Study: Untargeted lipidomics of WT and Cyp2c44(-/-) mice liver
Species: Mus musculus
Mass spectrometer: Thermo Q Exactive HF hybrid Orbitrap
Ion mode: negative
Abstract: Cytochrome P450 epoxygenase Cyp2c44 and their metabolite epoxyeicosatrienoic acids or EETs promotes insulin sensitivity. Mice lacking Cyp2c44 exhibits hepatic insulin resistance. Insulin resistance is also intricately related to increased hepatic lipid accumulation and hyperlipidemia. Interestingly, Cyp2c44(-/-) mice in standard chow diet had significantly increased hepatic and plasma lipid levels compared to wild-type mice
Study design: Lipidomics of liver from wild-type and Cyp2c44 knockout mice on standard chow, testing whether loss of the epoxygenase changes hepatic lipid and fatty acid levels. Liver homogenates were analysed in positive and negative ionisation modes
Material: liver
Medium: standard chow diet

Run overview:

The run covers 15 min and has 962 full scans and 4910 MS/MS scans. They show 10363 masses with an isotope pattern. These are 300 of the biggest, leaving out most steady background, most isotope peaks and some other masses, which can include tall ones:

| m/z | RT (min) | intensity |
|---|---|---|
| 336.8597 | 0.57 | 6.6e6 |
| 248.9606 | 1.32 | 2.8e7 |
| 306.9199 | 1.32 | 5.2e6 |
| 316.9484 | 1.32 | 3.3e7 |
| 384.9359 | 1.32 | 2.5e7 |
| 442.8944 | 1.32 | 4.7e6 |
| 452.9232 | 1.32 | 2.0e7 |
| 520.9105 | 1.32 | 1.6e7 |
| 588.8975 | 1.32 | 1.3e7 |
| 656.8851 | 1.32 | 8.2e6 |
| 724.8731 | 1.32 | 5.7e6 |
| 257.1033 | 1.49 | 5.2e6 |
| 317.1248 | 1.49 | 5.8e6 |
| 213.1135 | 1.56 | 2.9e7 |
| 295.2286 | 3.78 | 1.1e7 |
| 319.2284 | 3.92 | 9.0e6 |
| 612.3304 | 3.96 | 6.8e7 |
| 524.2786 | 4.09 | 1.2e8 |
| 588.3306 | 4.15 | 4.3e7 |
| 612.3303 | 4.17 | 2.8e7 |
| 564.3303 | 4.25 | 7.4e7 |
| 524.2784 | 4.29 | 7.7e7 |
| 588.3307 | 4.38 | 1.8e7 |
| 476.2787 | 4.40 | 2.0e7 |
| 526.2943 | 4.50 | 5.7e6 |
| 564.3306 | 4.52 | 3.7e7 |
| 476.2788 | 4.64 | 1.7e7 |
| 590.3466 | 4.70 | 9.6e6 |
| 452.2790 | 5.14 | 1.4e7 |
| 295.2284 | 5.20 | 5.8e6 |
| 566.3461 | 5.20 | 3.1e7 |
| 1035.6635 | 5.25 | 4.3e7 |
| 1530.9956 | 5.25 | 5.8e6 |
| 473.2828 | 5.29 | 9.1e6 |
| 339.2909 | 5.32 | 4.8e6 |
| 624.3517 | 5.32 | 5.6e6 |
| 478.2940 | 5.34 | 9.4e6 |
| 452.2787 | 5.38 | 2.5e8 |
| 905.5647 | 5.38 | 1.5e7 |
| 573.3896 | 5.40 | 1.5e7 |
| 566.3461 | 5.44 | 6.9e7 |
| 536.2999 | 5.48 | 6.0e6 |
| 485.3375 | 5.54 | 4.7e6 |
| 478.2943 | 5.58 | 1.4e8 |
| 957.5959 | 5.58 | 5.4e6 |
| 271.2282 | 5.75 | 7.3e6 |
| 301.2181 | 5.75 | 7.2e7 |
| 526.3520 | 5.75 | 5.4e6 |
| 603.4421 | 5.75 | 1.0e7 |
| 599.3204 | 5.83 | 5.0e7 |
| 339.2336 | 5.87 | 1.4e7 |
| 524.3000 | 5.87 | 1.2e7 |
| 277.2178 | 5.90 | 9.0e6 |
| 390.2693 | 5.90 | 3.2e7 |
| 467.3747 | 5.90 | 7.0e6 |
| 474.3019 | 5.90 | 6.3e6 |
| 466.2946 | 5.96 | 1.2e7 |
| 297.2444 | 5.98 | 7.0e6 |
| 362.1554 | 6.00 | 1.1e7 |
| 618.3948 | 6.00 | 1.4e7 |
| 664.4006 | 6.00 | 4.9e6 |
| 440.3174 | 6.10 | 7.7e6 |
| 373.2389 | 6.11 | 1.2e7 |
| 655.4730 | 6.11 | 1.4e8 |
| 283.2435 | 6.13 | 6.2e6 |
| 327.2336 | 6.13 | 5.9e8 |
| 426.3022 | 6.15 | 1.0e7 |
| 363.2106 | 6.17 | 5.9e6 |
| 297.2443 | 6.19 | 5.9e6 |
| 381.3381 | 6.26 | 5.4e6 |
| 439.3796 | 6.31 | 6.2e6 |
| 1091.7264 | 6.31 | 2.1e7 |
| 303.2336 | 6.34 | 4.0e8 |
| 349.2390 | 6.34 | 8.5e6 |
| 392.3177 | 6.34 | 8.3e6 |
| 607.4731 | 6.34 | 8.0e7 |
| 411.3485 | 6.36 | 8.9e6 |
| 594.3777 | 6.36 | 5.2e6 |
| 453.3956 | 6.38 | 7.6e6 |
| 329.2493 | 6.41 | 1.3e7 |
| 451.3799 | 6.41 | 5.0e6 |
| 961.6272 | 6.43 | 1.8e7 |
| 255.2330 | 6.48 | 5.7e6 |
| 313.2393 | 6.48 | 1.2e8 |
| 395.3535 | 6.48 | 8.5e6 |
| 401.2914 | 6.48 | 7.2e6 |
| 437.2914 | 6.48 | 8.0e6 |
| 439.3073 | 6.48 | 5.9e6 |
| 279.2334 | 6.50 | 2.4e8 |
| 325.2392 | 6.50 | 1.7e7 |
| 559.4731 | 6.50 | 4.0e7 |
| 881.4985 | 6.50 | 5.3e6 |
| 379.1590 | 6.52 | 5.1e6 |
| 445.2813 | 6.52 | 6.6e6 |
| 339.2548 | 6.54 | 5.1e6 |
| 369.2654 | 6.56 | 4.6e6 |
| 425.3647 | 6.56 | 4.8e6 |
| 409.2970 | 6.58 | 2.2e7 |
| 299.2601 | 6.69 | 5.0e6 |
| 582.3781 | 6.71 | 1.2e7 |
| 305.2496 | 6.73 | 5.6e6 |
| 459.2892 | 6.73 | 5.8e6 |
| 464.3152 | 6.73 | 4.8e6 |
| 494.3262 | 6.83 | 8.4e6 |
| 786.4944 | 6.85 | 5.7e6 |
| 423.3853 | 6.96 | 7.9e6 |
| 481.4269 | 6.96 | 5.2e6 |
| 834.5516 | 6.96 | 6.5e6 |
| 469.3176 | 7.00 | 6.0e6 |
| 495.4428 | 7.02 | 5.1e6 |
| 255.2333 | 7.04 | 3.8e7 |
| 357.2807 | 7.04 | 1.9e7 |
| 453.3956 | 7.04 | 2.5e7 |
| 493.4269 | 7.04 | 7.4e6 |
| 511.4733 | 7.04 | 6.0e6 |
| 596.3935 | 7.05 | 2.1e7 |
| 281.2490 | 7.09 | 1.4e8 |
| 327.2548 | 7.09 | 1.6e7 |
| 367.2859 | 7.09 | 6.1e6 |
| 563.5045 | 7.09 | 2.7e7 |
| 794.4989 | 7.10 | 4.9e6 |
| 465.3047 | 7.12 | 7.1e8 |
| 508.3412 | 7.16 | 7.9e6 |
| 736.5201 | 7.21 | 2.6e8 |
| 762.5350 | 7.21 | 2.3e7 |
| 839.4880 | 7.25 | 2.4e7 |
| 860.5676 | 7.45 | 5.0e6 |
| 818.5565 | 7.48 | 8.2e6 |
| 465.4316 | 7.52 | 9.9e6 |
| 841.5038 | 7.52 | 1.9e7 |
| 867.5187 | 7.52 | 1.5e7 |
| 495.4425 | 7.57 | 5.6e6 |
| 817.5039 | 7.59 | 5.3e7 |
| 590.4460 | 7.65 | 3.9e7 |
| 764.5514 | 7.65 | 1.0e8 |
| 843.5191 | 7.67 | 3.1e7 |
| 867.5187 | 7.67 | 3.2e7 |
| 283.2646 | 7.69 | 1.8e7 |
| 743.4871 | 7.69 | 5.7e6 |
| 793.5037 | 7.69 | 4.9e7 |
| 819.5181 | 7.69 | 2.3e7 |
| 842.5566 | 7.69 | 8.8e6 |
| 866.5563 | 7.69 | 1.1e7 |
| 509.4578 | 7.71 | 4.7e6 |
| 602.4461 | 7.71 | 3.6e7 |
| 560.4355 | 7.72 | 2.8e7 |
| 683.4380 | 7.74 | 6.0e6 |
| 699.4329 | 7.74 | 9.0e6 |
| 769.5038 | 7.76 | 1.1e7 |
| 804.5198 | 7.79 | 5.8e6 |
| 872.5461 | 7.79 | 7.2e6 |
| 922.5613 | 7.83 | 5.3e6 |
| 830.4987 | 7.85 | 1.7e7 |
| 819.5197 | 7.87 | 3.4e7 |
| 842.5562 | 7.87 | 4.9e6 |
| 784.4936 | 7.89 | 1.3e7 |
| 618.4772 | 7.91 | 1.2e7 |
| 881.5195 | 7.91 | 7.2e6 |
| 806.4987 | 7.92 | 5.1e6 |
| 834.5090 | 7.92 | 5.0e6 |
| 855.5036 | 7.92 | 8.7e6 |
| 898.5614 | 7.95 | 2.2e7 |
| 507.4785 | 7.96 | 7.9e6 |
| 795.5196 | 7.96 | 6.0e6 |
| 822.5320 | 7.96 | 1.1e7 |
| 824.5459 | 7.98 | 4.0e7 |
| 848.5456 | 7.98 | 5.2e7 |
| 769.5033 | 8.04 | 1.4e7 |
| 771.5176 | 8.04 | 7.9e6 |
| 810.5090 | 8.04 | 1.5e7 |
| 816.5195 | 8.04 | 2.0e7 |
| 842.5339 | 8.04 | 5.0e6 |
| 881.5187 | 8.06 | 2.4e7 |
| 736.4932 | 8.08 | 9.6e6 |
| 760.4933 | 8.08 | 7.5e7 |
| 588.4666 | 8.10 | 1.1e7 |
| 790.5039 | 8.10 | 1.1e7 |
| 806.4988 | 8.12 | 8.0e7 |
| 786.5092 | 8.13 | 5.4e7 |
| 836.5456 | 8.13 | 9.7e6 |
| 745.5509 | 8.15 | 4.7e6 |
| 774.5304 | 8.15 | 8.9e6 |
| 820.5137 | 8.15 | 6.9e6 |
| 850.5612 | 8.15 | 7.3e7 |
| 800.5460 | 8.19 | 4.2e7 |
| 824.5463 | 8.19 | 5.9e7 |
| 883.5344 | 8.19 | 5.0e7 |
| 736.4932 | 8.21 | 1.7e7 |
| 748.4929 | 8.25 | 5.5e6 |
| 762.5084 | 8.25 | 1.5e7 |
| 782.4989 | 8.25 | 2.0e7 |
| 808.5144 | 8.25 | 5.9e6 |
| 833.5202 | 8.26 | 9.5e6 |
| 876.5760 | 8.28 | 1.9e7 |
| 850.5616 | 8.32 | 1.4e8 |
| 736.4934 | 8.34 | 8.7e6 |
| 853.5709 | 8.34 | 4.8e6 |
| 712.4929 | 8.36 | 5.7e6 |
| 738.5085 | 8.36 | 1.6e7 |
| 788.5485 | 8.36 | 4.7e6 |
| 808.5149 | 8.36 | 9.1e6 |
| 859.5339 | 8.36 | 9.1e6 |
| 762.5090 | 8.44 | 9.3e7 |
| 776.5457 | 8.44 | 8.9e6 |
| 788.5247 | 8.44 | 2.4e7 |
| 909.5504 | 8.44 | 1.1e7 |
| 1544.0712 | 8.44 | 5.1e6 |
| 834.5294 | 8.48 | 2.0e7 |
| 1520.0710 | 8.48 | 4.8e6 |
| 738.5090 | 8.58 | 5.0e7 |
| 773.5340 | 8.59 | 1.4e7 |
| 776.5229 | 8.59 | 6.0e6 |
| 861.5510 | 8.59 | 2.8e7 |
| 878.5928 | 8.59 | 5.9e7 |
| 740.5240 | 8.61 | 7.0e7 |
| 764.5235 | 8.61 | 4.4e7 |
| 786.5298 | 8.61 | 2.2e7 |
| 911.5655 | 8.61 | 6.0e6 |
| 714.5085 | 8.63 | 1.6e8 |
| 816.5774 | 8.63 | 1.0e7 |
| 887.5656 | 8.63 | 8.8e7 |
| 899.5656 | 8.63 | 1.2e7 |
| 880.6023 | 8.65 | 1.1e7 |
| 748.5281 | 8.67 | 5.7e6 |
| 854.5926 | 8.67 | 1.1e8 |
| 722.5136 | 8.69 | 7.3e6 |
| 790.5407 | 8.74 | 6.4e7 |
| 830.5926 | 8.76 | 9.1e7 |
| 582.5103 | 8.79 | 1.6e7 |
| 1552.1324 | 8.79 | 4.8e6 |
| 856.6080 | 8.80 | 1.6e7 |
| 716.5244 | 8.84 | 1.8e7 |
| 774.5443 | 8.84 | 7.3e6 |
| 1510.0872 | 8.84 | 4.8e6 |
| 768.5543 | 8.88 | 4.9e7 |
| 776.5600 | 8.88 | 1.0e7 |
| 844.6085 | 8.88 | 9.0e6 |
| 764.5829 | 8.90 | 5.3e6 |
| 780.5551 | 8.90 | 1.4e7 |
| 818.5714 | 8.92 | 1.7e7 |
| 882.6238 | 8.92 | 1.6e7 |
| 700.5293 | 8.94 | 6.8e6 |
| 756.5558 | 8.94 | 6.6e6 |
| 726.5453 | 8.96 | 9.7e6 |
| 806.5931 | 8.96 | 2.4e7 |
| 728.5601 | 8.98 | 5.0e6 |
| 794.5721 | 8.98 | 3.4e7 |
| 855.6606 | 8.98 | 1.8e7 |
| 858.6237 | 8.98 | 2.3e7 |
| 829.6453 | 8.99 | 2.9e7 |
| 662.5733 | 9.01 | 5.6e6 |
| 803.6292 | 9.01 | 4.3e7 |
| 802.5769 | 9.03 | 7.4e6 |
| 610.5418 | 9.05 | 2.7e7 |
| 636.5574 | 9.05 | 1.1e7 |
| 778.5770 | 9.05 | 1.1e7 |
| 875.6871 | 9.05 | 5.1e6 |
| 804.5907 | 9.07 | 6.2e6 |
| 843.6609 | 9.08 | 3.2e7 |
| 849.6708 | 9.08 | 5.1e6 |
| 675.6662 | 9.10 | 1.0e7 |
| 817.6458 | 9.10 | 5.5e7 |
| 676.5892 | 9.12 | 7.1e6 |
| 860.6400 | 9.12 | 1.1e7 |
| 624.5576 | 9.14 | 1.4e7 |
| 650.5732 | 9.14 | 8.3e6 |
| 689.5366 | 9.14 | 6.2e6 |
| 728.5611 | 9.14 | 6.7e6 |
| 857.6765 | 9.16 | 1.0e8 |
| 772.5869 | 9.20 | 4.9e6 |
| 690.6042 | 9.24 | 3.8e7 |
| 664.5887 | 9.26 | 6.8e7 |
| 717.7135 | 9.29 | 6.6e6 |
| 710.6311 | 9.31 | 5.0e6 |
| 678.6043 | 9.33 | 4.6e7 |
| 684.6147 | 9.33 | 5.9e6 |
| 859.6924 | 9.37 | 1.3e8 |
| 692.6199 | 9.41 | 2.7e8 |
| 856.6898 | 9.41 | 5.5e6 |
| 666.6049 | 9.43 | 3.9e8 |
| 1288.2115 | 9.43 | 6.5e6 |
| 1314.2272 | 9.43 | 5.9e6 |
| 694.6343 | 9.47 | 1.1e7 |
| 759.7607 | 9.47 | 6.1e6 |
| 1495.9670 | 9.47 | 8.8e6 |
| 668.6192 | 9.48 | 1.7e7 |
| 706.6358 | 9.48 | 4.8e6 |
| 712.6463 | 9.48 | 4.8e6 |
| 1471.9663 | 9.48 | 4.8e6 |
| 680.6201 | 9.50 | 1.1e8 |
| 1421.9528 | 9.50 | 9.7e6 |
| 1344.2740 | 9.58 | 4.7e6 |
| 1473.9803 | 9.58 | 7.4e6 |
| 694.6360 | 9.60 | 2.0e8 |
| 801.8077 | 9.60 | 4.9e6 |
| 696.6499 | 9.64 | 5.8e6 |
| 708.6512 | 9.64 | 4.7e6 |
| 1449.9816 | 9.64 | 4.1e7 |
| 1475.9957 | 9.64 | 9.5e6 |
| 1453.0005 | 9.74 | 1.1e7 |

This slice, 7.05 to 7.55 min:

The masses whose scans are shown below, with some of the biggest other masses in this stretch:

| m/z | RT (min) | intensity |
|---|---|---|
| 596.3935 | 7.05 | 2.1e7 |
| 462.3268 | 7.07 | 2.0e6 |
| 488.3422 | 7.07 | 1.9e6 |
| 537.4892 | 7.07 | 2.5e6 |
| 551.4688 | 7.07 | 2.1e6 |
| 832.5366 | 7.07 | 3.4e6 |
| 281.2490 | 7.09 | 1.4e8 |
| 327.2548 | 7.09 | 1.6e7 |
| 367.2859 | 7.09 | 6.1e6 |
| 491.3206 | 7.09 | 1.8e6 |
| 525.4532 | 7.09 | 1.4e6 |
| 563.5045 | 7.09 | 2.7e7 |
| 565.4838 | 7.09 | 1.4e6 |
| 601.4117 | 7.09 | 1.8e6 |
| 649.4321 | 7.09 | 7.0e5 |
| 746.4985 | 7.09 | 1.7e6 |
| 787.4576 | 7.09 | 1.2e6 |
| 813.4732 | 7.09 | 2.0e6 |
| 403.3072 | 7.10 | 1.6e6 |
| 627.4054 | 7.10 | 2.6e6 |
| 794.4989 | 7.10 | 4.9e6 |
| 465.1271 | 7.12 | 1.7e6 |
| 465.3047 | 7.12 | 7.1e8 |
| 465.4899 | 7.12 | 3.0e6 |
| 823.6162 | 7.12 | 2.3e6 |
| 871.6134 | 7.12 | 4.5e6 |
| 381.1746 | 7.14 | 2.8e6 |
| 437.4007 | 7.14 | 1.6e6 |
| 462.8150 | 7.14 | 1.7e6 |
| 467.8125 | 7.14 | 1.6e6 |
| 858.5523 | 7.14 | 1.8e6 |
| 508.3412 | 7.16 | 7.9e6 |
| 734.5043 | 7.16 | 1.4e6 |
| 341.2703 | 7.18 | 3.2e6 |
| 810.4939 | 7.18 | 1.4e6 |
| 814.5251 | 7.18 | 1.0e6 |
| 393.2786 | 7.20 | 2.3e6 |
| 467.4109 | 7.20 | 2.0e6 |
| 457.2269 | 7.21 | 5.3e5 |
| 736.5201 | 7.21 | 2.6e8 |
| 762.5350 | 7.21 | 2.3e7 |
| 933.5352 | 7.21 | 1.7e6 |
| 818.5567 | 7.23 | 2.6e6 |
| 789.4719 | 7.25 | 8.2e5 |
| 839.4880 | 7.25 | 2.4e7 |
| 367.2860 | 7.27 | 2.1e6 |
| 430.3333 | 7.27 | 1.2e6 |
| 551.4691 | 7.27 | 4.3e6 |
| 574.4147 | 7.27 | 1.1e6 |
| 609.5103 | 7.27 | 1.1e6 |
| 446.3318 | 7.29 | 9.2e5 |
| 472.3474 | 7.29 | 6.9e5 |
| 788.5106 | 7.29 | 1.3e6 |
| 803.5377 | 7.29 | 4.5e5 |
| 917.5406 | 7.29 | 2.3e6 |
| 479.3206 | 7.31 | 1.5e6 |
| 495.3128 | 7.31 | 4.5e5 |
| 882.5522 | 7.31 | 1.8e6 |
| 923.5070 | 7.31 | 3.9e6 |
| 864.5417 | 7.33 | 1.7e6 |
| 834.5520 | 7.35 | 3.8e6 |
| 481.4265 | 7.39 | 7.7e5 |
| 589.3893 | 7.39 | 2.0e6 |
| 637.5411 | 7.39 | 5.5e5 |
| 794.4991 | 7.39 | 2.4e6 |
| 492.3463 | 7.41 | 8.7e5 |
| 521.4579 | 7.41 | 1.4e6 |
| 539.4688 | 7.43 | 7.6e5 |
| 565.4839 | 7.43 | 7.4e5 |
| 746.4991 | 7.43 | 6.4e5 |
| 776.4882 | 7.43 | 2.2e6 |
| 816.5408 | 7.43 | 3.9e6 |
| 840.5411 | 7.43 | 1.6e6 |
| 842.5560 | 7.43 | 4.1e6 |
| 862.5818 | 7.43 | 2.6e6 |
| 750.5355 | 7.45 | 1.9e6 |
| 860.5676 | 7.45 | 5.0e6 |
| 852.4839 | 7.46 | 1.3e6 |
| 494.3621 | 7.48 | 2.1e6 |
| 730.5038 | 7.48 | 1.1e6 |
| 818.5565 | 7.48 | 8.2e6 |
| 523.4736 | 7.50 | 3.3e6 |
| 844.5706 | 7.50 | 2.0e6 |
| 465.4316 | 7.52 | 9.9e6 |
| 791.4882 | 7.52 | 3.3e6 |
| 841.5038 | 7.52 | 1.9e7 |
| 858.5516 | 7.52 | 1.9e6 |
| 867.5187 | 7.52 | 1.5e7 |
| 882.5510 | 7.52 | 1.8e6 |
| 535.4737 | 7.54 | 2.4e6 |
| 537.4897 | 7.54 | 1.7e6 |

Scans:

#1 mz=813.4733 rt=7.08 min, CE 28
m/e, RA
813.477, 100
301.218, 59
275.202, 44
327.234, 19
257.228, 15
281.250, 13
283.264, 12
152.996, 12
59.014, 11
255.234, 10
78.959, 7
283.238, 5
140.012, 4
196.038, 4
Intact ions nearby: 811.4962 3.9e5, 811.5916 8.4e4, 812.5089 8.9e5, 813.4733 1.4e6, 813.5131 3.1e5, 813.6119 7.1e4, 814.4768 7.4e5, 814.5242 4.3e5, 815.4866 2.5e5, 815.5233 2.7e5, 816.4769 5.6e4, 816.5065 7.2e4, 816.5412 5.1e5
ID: [M-H]- of PG 20:5_20:5, C46H71O10P (rule-based lipid annotation).
Assigned peaks:
  59.014 = C2H3O2-
  78.959 = O3P-
  152.996 = C3H6O5P-
  255.234 = C16H31O2-
  257.228 = C19H29-
  275.202 = C18H27O2-
  281.250 = C18H33O2-
  283.264 = C18H35O2-
  301.218 = C20H29O2-
  327.234 = C22H31O2-
  813.477 = C46H70O10P- precursor

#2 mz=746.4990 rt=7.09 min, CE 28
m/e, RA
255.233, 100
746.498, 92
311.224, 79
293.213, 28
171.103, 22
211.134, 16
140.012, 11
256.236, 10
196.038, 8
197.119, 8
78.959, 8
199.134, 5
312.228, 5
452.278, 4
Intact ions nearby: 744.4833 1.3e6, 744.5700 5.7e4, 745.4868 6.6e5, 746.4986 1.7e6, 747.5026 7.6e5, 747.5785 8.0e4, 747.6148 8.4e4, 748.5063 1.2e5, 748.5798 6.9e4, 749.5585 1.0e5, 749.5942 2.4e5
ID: C39H73NO10P-; most likely C39H74NO10P as [M-H]-. No structure assigned.
Assigned peaks:
  78.959 = O3P-
  140.012 = C2H7NO4P-
  171.103 = C9H15O3-
  196.038 = C5H11NO5P-
  197.119 = C11H17O3-
  199.134 = C11H19O3-
  211.134 = C12H19O3-
  255.233 = C16H31O2-
  293.213 = C18H29O3-
  311.224 = C18H31O4-
  452.278 = C21H43NO7P-
  746.498 = C39H73NO10P- precursor

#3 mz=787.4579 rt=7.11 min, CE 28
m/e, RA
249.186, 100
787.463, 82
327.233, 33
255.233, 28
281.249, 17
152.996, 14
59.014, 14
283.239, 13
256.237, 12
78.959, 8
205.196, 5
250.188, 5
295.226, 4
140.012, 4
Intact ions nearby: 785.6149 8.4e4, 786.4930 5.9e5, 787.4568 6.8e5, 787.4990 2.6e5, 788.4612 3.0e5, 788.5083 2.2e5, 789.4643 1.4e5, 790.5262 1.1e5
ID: phosphatidylglycerol (or its isomer BMP); PG 16:3_22:6; C44H69O10P; [M-H]-.
Assigned peaks:
  59.014 = C2H3O2-
  78.959 = O3P-
  152.996 = C3H6O5P-
  205.196 = C15H25-
  249.186 = C16H25O2-
  255.233 = C16H31O2-
  281.249 = C18H33O2-
  327.233 = C22H31O2-
  787.463 = C44H68O10P- precursor

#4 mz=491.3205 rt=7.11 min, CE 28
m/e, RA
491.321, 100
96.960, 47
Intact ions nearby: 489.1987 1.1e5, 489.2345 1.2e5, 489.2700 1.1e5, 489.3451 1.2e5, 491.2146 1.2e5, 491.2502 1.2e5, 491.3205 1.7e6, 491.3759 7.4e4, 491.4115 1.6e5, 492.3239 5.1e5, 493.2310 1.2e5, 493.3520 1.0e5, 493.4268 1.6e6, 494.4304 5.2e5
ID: C29H47O4S-; most likely C29H48O4S as [M-H]-. No structure assigned.
Ranked candidates for C29H48O4S [M-H]-:
  10% Hymenosulfate, CC(=CC(C)C1CCC2C3CC=C4CC(OS(=O)(=O)O)CCC4(C)C3CCC12C)C(C)C(C)C
  90% not listed
Assigned peaks:
  96.960 = HO4S-
  491.321 = C29H47O4S- precursor

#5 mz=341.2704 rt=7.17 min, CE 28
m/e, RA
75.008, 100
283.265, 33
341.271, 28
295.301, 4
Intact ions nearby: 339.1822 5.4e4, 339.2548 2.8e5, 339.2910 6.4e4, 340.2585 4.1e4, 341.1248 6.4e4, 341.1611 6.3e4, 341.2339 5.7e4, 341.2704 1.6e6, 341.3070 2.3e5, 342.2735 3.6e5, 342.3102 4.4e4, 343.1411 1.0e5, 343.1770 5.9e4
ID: C20H37O4-; most likely C20H38O4 as [M-H]-. No structure assigned.
Ranked candidates for C20H38O4 [M-H]-:
  9% FAHFA 18:0/2:0, CCCCCCCCCCCCCCCCCC(=O)OCC(=O)O
  4% (2-hydroxyacetyl) octadecanoate, CCCCCCCCCCCCCCCCCC(=O)OC(=O)CO
  87% not listed
Assigned peaks:
  75.008 = C2H3O3-
  283.265 = C18H35O2- (loss of C2H2O2)
  341.271 = C20H37O4- precursor

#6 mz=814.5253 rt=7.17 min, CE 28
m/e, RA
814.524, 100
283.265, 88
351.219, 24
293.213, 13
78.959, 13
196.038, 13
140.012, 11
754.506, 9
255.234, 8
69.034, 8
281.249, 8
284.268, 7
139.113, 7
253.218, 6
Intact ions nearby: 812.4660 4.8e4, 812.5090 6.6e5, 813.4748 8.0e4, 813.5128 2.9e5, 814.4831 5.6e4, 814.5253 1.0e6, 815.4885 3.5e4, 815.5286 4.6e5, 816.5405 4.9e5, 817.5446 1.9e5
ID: The ion is C43H77NO11P-.
Assigned peaks:
  78.959 = O3P-
  139.113 = C9H15O-
  140.012 = C2H7NO4P-
  196.038 = C5H11NO5P-
  253.218 = C16H29O2-
  255.234 = C16H31O2-
  281.249 = C18H33O2-
  283.265 = C18H35O2-
  293.213 = C18H29O3-
  351.219 = C20H31O5-
  754.506 = C41H73NO9P- (loss of C2H4O2)
  814.524 = C43H77NO11P- precursor

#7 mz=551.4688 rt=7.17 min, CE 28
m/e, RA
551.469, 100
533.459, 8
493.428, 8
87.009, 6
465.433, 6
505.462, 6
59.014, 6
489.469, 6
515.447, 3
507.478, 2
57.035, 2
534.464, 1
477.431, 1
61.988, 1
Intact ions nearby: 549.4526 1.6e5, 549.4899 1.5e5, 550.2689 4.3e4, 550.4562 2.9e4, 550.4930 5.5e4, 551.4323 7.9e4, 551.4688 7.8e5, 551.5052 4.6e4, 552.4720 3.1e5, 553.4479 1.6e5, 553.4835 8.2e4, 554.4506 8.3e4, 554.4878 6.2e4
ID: The ion is C34H63O5-.
Assigned peaks:
  57.035 = C3H5O-
  59.014 = C2H3O2-
  87.009 = C3H3O3-
  465.433 = C30H57O3- (loss of C4H6O2)
  477.431 = C31H57O3- (loss of C3H6O2)
  489.469 = C33H61O2- (loss of CH2O3)
  493.428 = C31H57O4- (loss of C3H6O)
  505.462 = C33H61O3- (loss of CH2O2)
  507.478 = C33H63O3- (loss of CO2)
  515.447 = C34H59O3- (loss of 2 H2O)
  533.459 = C34H61O4- (loss of H2O)
  551.469 = C34H63O5- precursor

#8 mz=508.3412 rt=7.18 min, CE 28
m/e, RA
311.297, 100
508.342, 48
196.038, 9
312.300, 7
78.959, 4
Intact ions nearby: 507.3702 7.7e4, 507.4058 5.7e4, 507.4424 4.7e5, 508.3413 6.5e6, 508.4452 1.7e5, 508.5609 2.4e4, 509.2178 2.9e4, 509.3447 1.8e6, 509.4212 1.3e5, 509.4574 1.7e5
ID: Fragments are those of a lysophosphatidylethanolamine. Mass fits LPE 20:0, C25H52NO7P, as [M-H]-.
Assigned peaks:
  78.959 = O3P-
  196.038 = C5H11NO5P-
  311.297 = C20H39O2-
  508.342 = C25H51NO7P- precursor

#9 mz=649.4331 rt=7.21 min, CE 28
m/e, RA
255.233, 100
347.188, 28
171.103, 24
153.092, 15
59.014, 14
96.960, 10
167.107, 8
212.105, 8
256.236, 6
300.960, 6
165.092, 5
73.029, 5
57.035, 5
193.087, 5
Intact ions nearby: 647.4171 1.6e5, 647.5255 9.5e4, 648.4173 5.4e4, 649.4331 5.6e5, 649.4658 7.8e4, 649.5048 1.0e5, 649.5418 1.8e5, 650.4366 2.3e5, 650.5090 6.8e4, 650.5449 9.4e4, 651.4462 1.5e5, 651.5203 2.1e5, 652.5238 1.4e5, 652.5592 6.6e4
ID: Ion formula probably C37H61O9-.
Assigned peaks:
  57.035 = C3H5O-
  59.014 = C2H3O2-
  153.092 = C9H13O2-
  165.092 = C10H13O2-
  167.107 = C10H15O2-
  171.103 = C9H15O3-
  193.087 = C11H13O3-
  255.233 = C16H31O2-
  347.188 = C20H27O5-

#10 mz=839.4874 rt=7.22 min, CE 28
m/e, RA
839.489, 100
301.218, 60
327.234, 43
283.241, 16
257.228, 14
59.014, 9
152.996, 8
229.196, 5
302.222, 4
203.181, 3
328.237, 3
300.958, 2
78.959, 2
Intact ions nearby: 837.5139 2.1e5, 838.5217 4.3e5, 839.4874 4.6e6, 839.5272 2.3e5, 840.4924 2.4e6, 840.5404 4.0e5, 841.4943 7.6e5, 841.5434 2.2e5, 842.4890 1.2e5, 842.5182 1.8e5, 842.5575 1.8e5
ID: PG 20:5_22:6, C48H73O10P, [M-H]-; phosphatidylglycerol (or its isomer BMP) by its class-specific fragments.
Assigned peaks:
  59.014 = C2H3O2-
  152.996 = C3H6O5P-
  203.181 = C15H23-
  229.196 = C17H25-
  257.228 = C19H29-
  301.218 = C20H29O2-
  327.234 = C22H31O2-
  839.489 = C48H72O10P- precursor

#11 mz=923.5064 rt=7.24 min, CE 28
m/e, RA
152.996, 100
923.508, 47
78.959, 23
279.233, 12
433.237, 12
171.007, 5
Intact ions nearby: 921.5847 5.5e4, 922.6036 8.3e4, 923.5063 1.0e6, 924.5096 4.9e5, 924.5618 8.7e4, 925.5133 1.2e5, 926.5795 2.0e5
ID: The ion is C45H81O15P2-.
Assigned peaks:
  78.959 = O3P-
  152.996 = C3H6O5P-
  171.007 = C3H8O6P-
  279.233 = C18H31O2-
  433.237 = C21H38O7P-
  923.508 = C45H81O15P2- precursor

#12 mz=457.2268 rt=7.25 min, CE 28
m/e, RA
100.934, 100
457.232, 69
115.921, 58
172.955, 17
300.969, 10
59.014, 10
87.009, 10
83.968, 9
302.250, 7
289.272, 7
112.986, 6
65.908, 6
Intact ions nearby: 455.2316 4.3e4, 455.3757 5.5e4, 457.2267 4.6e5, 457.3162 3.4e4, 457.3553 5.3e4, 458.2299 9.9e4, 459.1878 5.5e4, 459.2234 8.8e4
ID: Fragments with one fitting formula: 87.009 C3H3O3-, 59.014 C2H3O2-. Formula: undetermined. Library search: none.

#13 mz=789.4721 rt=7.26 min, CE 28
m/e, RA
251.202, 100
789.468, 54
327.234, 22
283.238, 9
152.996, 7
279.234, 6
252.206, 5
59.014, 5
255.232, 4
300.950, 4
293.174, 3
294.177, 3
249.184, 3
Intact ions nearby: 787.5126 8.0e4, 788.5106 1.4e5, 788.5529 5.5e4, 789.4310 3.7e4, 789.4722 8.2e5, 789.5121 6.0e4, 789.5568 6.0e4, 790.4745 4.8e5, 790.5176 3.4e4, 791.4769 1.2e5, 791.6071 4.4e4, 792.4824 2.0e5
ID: phosphatidylglycerol (or its isomer BMP); PG 16:2_22:6; C44H71O10P; [M-H]-.
Assigned peaks:
  59.014 = C2H3O2-
  152.996 = C3H6O5P-
  251.202 = C16H27O2-
  279.234 = C18H31O2-
  327.234 = C22H31O2-
  789.468 = C44H70O10P- precursor

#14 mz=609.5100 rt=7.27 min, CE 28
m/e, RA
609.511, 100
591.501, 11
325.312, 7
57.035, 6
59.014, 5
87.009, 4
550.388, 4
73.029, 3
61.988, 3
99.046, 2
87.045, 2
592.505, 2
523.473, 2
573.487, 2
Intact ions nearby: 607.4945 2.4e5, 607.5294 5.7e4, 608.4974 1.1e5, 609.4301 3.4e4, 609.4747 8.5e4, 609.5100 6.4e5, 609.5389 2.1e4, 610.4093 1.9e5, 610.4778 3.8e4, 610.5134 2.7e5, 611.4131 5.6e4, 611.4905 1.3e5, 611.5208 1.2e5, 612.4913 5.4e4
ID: The ion is C37H69O6-.
Assigned peaks:
  57.035 = C3H5O-
  59.014 = C2H3O2-
  73.029 = C3H5O2-
  87.009 = C3H3O3-
  87.045 = C4H7O2-
  99.046 = C5H7O2-
  325.312 = C21H41O2-
  523.473 = C33H63O4- (loss of C4H6O2)
  591.501 = C37H67O5- (loss of H2O)
  609.511 = C37H69O6- precursor

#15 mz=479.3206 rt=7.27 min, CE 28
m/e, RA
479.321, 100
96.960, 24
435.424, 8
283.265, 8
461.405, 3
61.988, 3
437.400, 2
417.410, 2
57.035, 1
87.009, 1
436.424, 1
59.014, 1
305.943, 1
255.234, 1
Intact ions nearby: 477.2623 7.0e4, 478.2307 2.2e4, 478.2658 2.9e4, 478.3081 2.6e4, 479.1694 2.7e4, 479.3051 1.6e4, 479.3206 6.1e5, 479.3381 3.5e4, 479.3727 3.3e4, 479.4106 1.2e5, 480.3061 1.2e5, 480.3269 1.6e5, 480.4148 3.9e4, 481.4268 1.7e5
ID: The ion is C28H47O4S-.
Assigned peaks:
  57.035 = C3H5O-
  96.960 = HO4S-
  283.265 = C18H35O2-
  479.321 = C28H47O4S- precursor

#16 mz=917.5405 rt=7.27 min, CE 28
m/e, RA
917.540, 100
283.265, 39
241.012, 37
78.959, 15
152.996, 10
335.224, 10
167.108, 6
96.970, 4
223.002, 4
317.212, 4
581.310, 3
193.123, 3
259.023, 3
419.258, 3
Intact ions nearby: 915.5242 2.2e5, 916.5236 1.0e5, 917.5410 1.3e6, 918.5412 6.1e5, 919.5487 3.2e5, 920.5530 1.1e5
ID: C47H82O15P-; most likely C47H83O15P as [M-H]-. No structure assigned.
Assigned peaks:
  78.959 = O3P-
  96.970 = H2O4P-
  152.996 = C3H6O5P-
  167.108 = C10H15O2-
  193.123 = C12H17O2-
  223.002 = C6H8O7P-
  241.012 = C6H10O8P-
  259.023 = C6H12O9P-
  283.265 = C18H35O2-
  317.212 = C20H29O3-
  335.224 = C20H31O4-
  419.258 = C21H40O6P-
  581.310 = C27H50O11P-
  917.540 = C47H82O15P- precursor

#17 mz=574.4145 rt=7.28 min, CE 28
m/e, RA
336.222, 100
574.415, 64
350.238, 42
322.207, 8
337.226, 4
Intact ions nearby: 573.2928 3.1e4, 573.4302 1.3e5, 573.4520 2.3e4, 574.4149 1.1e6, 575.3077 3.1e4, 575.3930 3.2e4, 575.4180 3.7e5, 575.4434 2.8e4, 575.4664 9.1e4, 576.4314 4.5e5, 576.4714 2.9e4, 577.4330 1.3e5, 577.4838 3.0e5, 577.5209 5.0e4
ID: Ion formula probably C31H60NO6S-. Class: Fatty Acyls.
Ranked candidates for C31H61NO6S [M-H]-:
  12% CCCCCC=CCCCCCCC(O)C(=O)NC(CS(=O)(=O)O)C(O)CCCCCCCCCCCCC
  3% CCCCC=CCCCCCCC(O)C(=O)NC(CS(=O)(=O)O)C(O)CCCCCCCCCCCCCC
  85% not listed
Assigned peaks:
  322.207 = C15H32NO4S-
  336.222 = C16H34NO4S-
  350.238 = C17H36NO4S-
  574.415 = C31H60NO6S- precursor

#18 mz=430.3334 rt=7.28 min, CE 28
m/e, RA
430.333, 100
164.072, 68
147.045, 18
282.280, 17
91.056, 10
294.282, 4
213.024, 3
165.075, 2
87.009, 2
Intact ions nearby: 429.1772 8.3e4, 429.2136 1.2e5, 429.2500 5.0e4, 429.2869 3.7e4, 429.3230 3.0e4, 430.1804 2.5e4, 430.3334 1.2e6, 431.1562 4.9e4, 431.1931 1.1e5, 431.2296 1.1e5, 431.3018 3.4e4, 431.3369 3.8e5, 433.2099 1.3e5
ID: The ion is C27H44NO3-.
Assigned peaks:
  91.056 = C7H7-
  147.045 = C9H7O2-
  164.072 = C9H10NO2-
  282.280 = C18H36NO-
  294.282 = C19H36NO-
  430.333 = C27H44NO3- precursor

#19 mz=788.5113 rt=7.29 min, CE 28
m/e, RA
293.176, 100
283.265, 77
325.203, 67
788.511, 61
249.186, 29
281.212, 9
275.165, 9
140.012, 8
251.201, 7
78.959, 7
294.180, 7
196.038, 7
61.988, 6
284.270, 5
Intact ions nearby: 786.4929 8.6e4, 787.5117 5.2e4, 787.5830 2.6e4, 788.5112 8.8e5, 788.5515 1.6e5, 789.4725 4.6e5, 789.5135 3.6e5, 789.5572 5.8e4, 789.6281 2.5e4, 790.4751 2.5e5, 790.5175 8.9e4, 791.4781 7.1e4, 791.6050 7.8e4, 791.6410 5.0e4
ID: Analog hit: PE 34:3;O3 | [M-H]- | delta +28.0313 | +C2H4. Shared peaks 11, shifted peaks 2. Likely C41H76NO11P, observed as [M-H]-. Suggests C2H4 more (chain two carbons longer, or two methyls). Treat the relationship as a lead only.
Assigned peaks:
  196.038 = C5H11NO5P-
  249.186 = C16H25O2-
  275.165 = C17H23O3-
  283.265 = C18H35O2-
  293.176 = C17H25O4-
  325.203 = C18H29O5-
  788.511 = C41H75NO11P- precursor

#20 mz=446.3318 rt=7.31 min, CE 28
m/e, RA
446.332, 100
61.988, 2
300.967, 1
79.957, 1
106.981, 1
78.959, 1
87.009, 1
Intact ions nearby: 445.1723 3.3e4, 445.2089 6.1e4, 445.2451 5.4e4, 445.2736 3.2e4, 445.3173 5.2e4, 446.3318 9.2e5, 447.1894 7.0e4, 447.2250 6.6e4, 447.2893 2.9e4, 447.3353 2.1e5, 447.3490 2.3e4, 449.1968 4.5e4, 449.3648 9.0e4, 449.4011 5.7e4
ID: The ion is C24H48NO4S-.
Assigned peaks:
  87.009 = C3H3O3-
  106.981 = C2H3O3S-
  446.332 = C24H48NO4S- precursor

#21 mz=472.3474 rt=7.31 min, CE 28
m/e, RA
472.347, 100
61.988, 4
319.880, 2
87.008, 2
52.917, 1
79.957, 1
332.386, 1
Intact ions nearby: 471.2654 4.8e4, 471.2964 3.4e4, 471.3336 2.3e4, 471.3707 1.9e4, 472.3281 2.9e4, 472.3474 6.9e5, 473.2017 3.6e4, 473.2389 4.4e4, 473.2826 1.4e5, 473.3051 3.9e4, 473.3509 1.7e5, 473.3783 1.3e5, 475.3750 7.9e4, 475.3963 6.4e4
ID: Ion formula probably C26H50NO4S-.
Assigned peaks:
  87.008 = C3H3O3-
  472.347 = C26H50NO4S- precursor

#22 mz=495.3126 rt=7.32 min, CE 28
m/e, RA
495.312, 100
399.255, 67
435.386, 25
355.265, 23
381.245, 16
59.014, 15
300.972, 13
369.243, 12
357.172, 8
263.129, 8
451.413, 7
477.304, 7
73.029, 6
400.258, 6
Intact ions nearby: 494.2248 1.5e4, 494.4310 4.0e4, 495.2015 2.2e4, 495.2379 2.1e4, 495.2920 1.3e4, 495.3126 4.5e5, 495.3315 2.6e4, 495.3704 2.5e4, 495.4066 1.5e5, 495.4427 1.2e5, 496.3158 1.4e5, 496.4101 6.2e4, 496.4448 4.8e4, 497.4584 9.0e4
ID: C31H43O5-; most likely C31H44O5 as [M-H]-. No structure assigned.
Assigned peaks:
  59.014 = C2H3O2-
  73.029 = C3H5O2-
  263.129 = C15H19O4-
  355.265 = C24H35O2-
  357.172 = C21H25O5-
  369.243 = C24H33O3-
  381.245 = C25H33O3-
  399.255 = C25H35O4- (loss of C6H8O)
  495.312 = C31H43O5- precursor

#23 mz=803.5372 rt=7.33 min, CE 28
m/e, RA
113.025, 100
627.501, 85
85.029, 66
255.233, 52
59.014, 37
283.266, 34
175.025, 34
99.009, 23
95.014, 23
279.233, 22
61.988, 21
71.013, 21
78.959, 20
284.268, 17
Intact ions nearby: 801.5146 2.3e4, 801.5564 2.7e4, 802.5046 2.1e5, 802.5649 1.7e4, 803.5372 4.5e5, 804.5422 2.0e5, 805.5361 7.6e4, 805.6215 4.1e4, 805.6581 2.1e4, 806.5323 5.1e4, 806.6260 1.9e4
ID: Fragments with one fitting formula: 113.025 C5H5O3-, 99.009 C4H3O3-, 95.014 C5H3O2-, 85.029 C4H5O2-, 59.014 C2H3O2-. Possible markers: 113.025 (hexuronic acid or hexose fragment). Formula: undetermined. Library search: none.

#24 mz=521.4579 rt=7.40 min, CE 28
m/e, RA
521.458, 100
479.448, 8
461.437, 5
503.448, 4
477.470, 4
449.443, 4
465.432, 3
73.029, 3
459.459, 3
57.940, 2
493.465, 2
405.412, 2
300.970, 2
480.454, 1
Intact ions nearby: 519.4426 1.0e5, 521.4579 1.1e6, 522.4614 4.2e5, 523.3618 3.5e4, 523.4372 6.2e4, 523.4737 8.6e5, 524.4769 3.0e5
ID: Ion formula probably C33H61O4-.
Assigned peaks:
  73.029 = C3H5O2-
  405.412 = C28H53O-
  459.459 = C32H59O- (loss of CH2O3)
  461.437 = C31H57O2- (loss of C2H4O2)
  465.432 = C30H57O3- (loss of C3H4O)
  477.470 = C32H61O2- (loss of CO2)
  479.448 = C31H59O3- (loss of C2H2O)
  493.465 = C32H61O3- (loss of CO)
  503.448 = C33H59O3- (loss of H2O)
  521.458 = C33H61O4- precursor

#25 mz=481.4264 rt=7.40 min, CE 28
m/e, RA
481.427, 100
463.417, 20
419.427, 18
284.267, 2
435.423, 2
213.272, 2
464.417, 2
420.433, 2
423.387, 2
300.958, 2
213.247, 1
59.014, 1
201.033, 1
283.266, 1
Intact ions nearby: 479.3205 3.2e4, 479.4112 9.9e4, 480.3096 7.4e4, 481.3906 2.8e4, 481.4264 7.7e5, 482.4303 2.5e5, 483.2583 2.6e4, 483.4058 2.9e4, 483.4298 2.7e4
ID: The ion is C30H57O4-.
Assigned peaks:
  59.014 = C2H3O2-
  419.427 = C29H55O- (loss of CH2O3)
  423.387 = C27H51O3- (loss of C3H6O)
  463.417 = C30H55O3- (loss of H2O)
  481.427 = C30H57O4- precursor

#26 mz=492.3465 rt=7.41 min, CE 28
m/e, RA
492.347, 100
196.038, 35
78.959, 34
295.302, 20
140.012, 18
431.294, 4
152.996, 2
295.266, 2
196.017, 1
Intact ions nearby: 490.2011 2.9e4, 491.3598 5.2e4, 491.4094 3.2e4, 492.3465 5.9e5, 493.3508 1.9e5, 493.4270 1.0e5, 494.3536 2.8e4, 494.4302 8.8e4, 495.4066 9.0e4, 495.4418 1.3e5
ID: The ion is C25H51NO6P-. Class: Glycerophospholipids.
Assigned peaks:
  78.959 = O3P-
  140.012 = C2H7NO4P-
  152.996 = C3H6O5P-
  196.038 = C5H11NO5P-
  295.266 = C19H35O2-
  295.302 = C20H39O-
  431.294 = C23H44O5P- (loss of C2H7NO)
  492.347 = C25H51NO6P- precursor

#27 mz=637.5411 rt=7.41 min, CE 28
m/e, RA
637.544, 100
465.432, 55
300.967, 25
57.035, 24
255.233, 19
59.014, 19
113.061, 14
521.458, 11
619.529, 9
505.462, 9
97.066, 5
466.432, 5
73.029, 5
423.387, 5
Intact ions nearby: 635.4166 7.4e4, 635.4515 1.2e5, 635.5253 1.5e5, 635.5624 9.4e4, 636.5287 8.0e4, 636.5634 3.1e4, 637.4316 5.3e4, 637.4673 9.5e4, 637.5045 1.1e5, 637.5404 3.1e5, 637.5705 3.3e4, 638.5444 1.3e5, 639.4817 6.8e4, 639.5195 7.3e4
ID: Losses from the precursor: H2O to 619.529. Fragments with one fitting formula: 97.066 C6H9O-, 59.014 C2H3O2-, 57.035 C3H5O-. Formula: undetermined. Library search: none.

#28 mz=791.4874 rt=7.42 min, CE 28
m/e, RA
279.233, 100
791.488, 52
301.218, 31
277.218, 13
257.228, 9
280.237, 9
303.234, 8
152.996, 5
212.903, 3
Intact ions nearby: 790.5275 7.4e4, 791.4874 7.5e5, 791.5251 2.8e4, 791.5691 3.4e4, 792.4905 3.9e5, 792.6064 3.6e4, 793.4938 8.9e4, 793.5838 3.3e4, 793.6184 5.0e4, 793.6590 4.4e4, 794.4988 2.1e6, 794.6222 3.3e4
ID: Fragments are those of a phosphatidylglycerol (or its isomer BMP). Mass fits PG 18:2_20:5, C44H73O10P, as [M-H]-.
Assigned peaks:
  152.996 = C3H6O5P-
  257.228 = C19H29-
  277.218 = C18H29O2-
  279.233 = C18H31O2-
  301.218 = C20H29O2-
  303.234 = C20H31O2-
  791.488 = C44H72O10P- precursor

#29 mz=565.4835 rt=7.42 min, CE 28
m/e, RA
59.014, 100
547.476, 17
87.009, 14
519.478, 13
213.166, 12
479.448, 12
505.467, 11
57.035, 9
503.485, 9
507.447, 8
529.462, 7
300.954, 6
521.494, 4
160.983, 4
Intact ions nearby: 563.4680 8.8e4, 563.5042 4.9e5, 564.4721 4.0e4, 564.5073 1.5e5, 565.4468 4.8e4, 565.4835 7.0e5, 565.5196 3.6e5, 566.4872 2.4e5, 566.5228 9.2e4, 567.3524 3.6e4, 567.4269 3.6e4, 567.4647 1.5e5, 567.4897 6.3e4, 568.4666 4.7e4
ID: The ion is C35H65O5-.
Assigned peaks:
  57.035 = C3H5O-
  59.014 = C2H3O2-
  87.009 = C3H3O3-
  213.166 = C16H21-
  479.448 = C31H59O3- (loss of C4H6O2)
  503.485 = C34H63O2- (loss of CH2O3)
  519.478 = C34H63O3- (loss of CH2O2)
  529.462 = C35H61O3- (loss of 2 H2O)
  547.476 = C35H63O4- (loss of H2O)

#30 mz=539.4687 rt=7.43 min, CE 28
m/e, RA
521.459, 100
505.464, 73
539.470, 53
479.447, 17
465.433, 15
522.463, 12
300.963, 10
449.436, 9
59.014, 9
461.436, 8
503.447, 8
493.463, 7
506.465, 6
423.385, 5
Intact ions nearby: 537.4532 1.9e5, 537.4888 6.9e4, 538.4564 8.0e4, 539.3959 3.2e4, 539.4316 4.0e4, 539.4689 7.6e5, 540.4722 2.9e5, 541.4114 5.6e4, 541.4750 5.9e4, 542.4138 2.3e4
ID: The ion is C33H63O5-.
Assigned peaks:
  59.014 = C2H3O2-
  423.385 = C27H51O3-
  449.436 = C30H57O2- (loss of C3H6O3)
  461.436 = C31H57O2- (loss of C2H6O3)
  465.433 = C30H57O3- (loss of C3H6O2)
  479.447 = C31H59O3- (loss of C2H4O2)
  493.463 = C32H61O3- (loss of CH2O2)
  503.447 = C33H59O3- (loss of 2 H2O)
  521.459 = C33H61O4- (loss of H2O)
  539.470 = C33H63O5- precursor

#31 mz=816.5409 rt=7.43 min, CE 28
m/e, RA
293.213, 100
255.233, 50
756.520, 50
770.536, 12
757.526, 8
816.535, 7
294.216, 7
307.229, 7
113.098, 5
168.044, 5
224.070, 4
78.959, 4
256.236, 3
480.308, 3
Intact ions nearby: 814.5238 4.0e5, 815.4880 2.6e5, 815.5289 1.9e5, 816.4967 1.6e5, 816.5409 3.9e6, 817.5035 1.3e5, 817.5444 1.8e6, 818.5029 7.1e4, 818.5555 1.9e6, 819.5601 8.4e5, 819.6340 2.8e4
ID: The ion is C43H79NO11P-.
Assigned peaks:
  113.098 = C7H13O-
  168.044 = C4H11NO4P-
  224.070 = C7H15NO5P-
  255.233 = C16H31O2-
  293.213 = C18H29O3-
  307.229 = C19H31O3-
  756.520 = C41H75NO9P- (loss of C2H4O2)
  770.536 = C42H77NO9P- (loss of CH2O2)
  816.535 = C43H79NO11P- precursor

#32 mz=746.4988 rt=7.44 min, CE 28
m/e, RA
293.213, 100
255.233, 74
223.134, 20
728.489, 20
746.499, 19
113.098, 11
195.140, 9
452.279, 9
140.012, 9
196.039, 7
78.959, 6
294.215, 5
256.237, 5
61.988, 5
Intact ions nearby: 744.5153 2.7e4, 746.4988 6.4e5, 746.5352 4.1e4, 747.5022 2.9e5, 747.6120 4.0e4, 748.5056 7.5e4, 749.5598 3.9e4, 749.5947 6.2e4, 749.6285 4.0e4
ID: [M-H]- of PE 34:2;O2, C39H74NO10P.
Assigned peaks:
  78.959 = O3P-
  113.098 = C7H13O-
  140.012 = C2H7NO4P-
  195.140 = C12H19O2-
  196.039 = C5H11NO5P-
  223.134 = C13H19O3-
  255.233 = C16H31O2-
  293.213 = C18H29O3-
  452.279 = C21H43NO7P-
  728.489 = C39H71NO9P- (loss of H2O)
  746.499 = C39H73NO10P- precursor

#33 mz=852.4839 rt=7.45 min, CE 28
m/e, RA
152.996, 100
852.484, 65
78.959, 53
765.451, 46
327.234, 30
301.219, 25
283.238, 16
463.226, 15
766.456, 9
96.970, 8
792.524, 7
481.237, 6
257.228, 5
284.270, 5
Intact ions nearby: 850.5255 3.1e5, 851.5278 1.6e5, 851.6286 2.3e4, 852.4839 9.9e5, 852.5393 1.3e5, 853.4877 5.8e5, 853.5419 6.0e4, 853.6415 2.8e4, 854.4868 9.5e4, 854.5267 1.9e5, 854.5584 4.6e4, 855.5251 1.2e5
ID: Lipid: PS 20:5_22:6 (C48H72NO10P, [M-H]-).
Assigned peaks:
  78.959 = O3P-
  96.970 = H2O4P-
  152.996 = C3H6O5P-
  257.228 = C19H29-
  301.219 = C20H29O2-
  327.234 = C22H31O2-
  463.226 = C25H36O6P-
  481.237 = C25H38O7P-
  765.451 = C45H66O8P- (loss of C3H5NO2)
  852.484 = C48H71NO10P- precursor

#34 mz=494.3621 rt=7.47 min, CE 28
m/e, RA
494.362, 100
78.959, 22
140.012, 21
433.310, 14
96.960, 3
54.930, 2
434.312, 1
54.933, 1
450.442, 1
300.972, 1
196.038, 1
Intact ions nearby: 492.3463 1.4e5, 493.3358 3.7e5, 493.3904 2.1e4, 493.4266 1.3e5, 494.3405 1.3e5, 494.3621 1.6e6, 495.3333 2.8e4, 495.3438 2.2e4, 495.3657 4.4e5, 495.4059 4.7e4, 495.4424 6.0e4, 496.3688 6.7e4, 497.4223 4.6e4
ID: C25H53NO6P-; most likely C25H54NO6P as [M-H]-. No structure assigned.
Assigned peaks:
  78.959 = O3P-
  140.012 = C2H7NO4P-
  433.310 = C23H46O5P- (loss of C2H7NO)
  494.362 = C25H53NO6P- precursor

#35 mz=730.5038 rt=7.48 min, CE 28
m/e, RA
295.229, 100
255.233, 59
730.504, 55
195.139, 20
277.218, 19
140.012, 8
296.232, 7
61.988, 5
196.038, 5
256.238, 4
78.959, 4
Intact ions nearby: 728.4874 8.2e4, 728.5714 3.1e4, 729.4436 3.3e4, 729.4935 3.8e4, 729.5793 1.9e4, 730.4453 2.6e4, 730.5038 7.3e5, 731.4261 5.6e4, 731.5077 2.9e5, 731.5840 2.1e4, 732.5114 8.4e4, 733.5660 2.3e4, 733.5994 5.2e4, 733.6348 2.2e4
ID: [M-H]- of PE 34:2;O, C39H74NO9P.
Assigned peaks:
  140.012 = C2H7NO4P-
  195.139 = C12H19O2-
  196.038 = C5H11NO5P-
  255.233 = C16H31O2-
  277.218 = C18H29O2-
  295.229 = C18H31O3-
  730.504 = C39H73NO9P- precursor

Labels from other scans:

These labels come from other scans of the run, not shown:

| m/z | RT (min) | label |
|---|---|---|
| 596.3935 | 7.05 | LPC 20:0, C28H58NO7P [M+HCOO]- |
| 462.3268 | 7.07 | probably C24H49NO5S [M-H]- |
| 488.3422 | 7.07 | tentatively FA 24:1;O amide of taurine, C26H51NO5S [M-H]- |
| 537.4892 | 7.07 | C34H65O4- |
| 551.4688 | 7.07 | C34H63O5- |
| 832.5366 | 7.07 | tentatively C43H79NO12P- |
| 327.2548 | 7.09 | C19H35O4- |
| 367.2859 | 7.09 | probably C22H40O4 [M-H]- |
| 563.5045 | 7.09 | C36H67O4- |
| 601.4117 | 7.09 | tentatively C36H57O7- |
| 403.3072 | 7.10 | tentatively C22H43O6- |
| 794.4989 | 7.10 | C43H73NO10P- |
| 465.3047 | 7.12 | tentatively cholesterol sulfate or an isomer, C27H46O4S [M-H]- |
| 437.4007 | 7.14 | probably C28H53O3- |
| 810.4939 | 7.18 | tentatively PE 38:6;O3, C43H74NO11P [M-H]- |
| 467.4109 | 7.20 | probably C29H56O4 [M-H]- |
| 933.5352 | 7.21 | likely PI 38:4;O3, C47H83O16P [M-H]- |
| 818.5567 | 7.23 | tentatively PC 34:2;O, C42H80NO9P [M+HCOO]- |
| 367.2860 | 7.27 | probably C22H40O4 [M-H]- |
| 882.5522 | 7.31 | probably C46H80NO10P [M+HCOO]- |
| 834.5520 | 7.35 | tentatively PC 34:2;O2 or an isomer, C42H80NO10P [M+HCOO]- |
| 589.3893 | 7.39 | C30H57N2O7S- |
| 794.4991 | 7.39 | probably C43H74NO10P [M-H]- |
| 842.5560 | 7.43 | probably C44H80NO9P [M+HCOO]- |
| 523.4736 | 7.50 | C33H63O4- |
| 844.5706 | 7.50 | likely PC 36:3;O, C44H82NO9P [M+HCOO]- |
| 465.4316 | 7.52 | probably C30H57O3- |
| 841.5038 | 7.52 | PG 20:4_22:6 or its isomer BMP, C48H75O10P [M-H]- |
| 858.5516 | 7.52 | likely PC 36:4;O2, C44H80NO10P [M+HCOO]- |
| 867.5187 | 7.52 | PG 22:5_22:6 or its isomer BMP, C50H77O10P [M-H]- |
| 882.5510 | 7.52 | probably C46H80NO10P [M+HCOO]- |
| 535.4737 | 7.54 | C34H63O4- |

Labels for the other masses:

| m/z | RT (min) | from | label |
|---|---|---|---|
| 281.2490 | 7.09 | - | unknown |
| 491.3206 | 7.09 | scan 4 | probably C29H48O4S [M-H]- |
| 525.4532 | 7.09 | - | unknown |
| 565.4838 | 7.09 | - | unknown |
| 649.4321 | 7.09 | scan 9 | tentatively C37H61O9- |
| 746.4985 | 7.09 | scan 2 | probably C39H74NO10P [M-H]- |
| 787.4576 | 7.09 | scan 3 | PG 16:3_22:6 or its isomer BMP, C44H69O10P [M-H]- |
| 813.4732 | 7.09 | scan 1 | PG 20:5_20:5 or its isomer BMP, C46H71O10P [M-H]- |
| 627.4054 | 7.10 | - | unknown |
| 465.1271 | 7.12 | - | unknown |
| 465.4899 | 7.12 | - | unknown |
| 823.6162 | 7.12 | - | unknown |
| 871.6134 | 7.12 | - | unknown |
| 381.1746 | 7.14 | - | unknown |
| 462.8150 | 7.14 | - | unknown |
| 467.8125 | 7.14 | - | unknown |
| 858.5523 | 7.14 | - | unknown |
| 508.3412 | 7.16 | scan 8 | LPE 20:0, C25H52NO7P [M-H]- |
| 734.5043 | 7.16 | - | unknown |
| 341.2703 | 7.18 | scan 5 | probably C20H38O4 [M-H]- |
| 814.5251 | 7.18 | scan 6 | C43H77NO11P- |
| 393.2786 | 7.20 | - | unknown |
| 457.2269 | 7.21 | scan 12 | unknown |
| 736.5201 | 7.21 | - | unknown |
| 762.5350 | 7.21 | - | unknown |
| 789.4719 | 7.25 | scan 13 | PG 16:2_22:6 or its isomer BMP, C44H71O10P [M-H]- |
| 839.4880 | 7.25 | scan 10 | PG 20:5_22:6 or its isomer BMP, C48H73O10P [M-H]- |
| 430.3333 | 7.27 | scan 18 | C27H44NO3- |
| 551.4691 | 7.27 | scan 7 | C34H63O5- |
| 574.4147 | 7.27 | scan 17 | tentatively C31H60NO6S- |
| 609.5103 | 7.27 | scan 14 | C37H69O6- |
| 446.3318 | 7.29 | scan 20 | C24H48NO4S- |
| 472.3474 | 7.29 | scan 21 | tentatively C26H50NO4S- |
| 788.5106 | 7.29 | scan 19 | probably C41H76NO11P [M-H]- |
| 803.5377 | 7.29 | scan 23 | unknown |
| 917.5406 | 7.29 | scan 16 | probably C47H83O15P [M-H]- |
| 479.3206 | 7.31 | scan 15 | C28H47O4S- |
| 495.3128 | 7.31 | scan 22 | probably C31H44O5 [M-H]- |
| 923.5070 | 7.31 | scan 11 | C45H81O15P2- |
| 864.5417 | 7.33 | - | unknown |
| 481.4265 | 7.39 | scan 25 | C30H57O4- |
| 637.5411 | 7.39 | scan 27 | unknown |
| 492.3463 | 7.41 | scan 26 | C25H51NO6P- |
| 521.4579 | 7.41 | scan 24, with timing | C33H61O4-, probably an in-source fragment of the molecule that gives 539.4688 (C33H63O5-) |
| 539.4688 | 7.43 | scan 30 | C33H63O5- |
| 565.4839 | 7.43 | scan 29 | C35H65O5- |
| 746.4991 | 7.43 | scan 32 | PE 34:2;O2, C39H74NO10P [M-H]- |
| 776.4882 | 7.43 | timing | probably [M-H-H2O]- of the molecule that gives 794.4991 (C43H74NO10P) |
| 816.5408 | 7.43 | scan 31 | C43H79NO11P- |
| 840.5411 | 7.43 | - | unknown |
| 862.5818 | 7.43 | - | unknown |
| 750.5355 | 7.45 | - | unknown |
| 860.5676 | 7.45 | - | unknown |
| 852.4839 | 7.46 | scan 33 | PS 20:5_22:6, C48H72NO10P [M-H]- |
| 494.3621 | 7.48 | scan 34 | probably C25H54NO6P [M-H]- |
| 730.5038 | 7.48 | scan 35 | PE 34:2;O, C39H74NO9P [M-H]- |
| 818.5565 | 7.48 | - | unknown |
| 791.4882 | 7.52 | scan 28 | PG 18:2_20:5 or its isomer BMP, C44H73O10P [M-H]- |
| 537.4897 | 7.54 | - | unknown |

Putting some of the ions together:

- At 7.39 min, 2 masses probably come from one molecule, C43H74NO10P: 794.4991 [M-H]- and 776.4882 [M-H-H2O]-.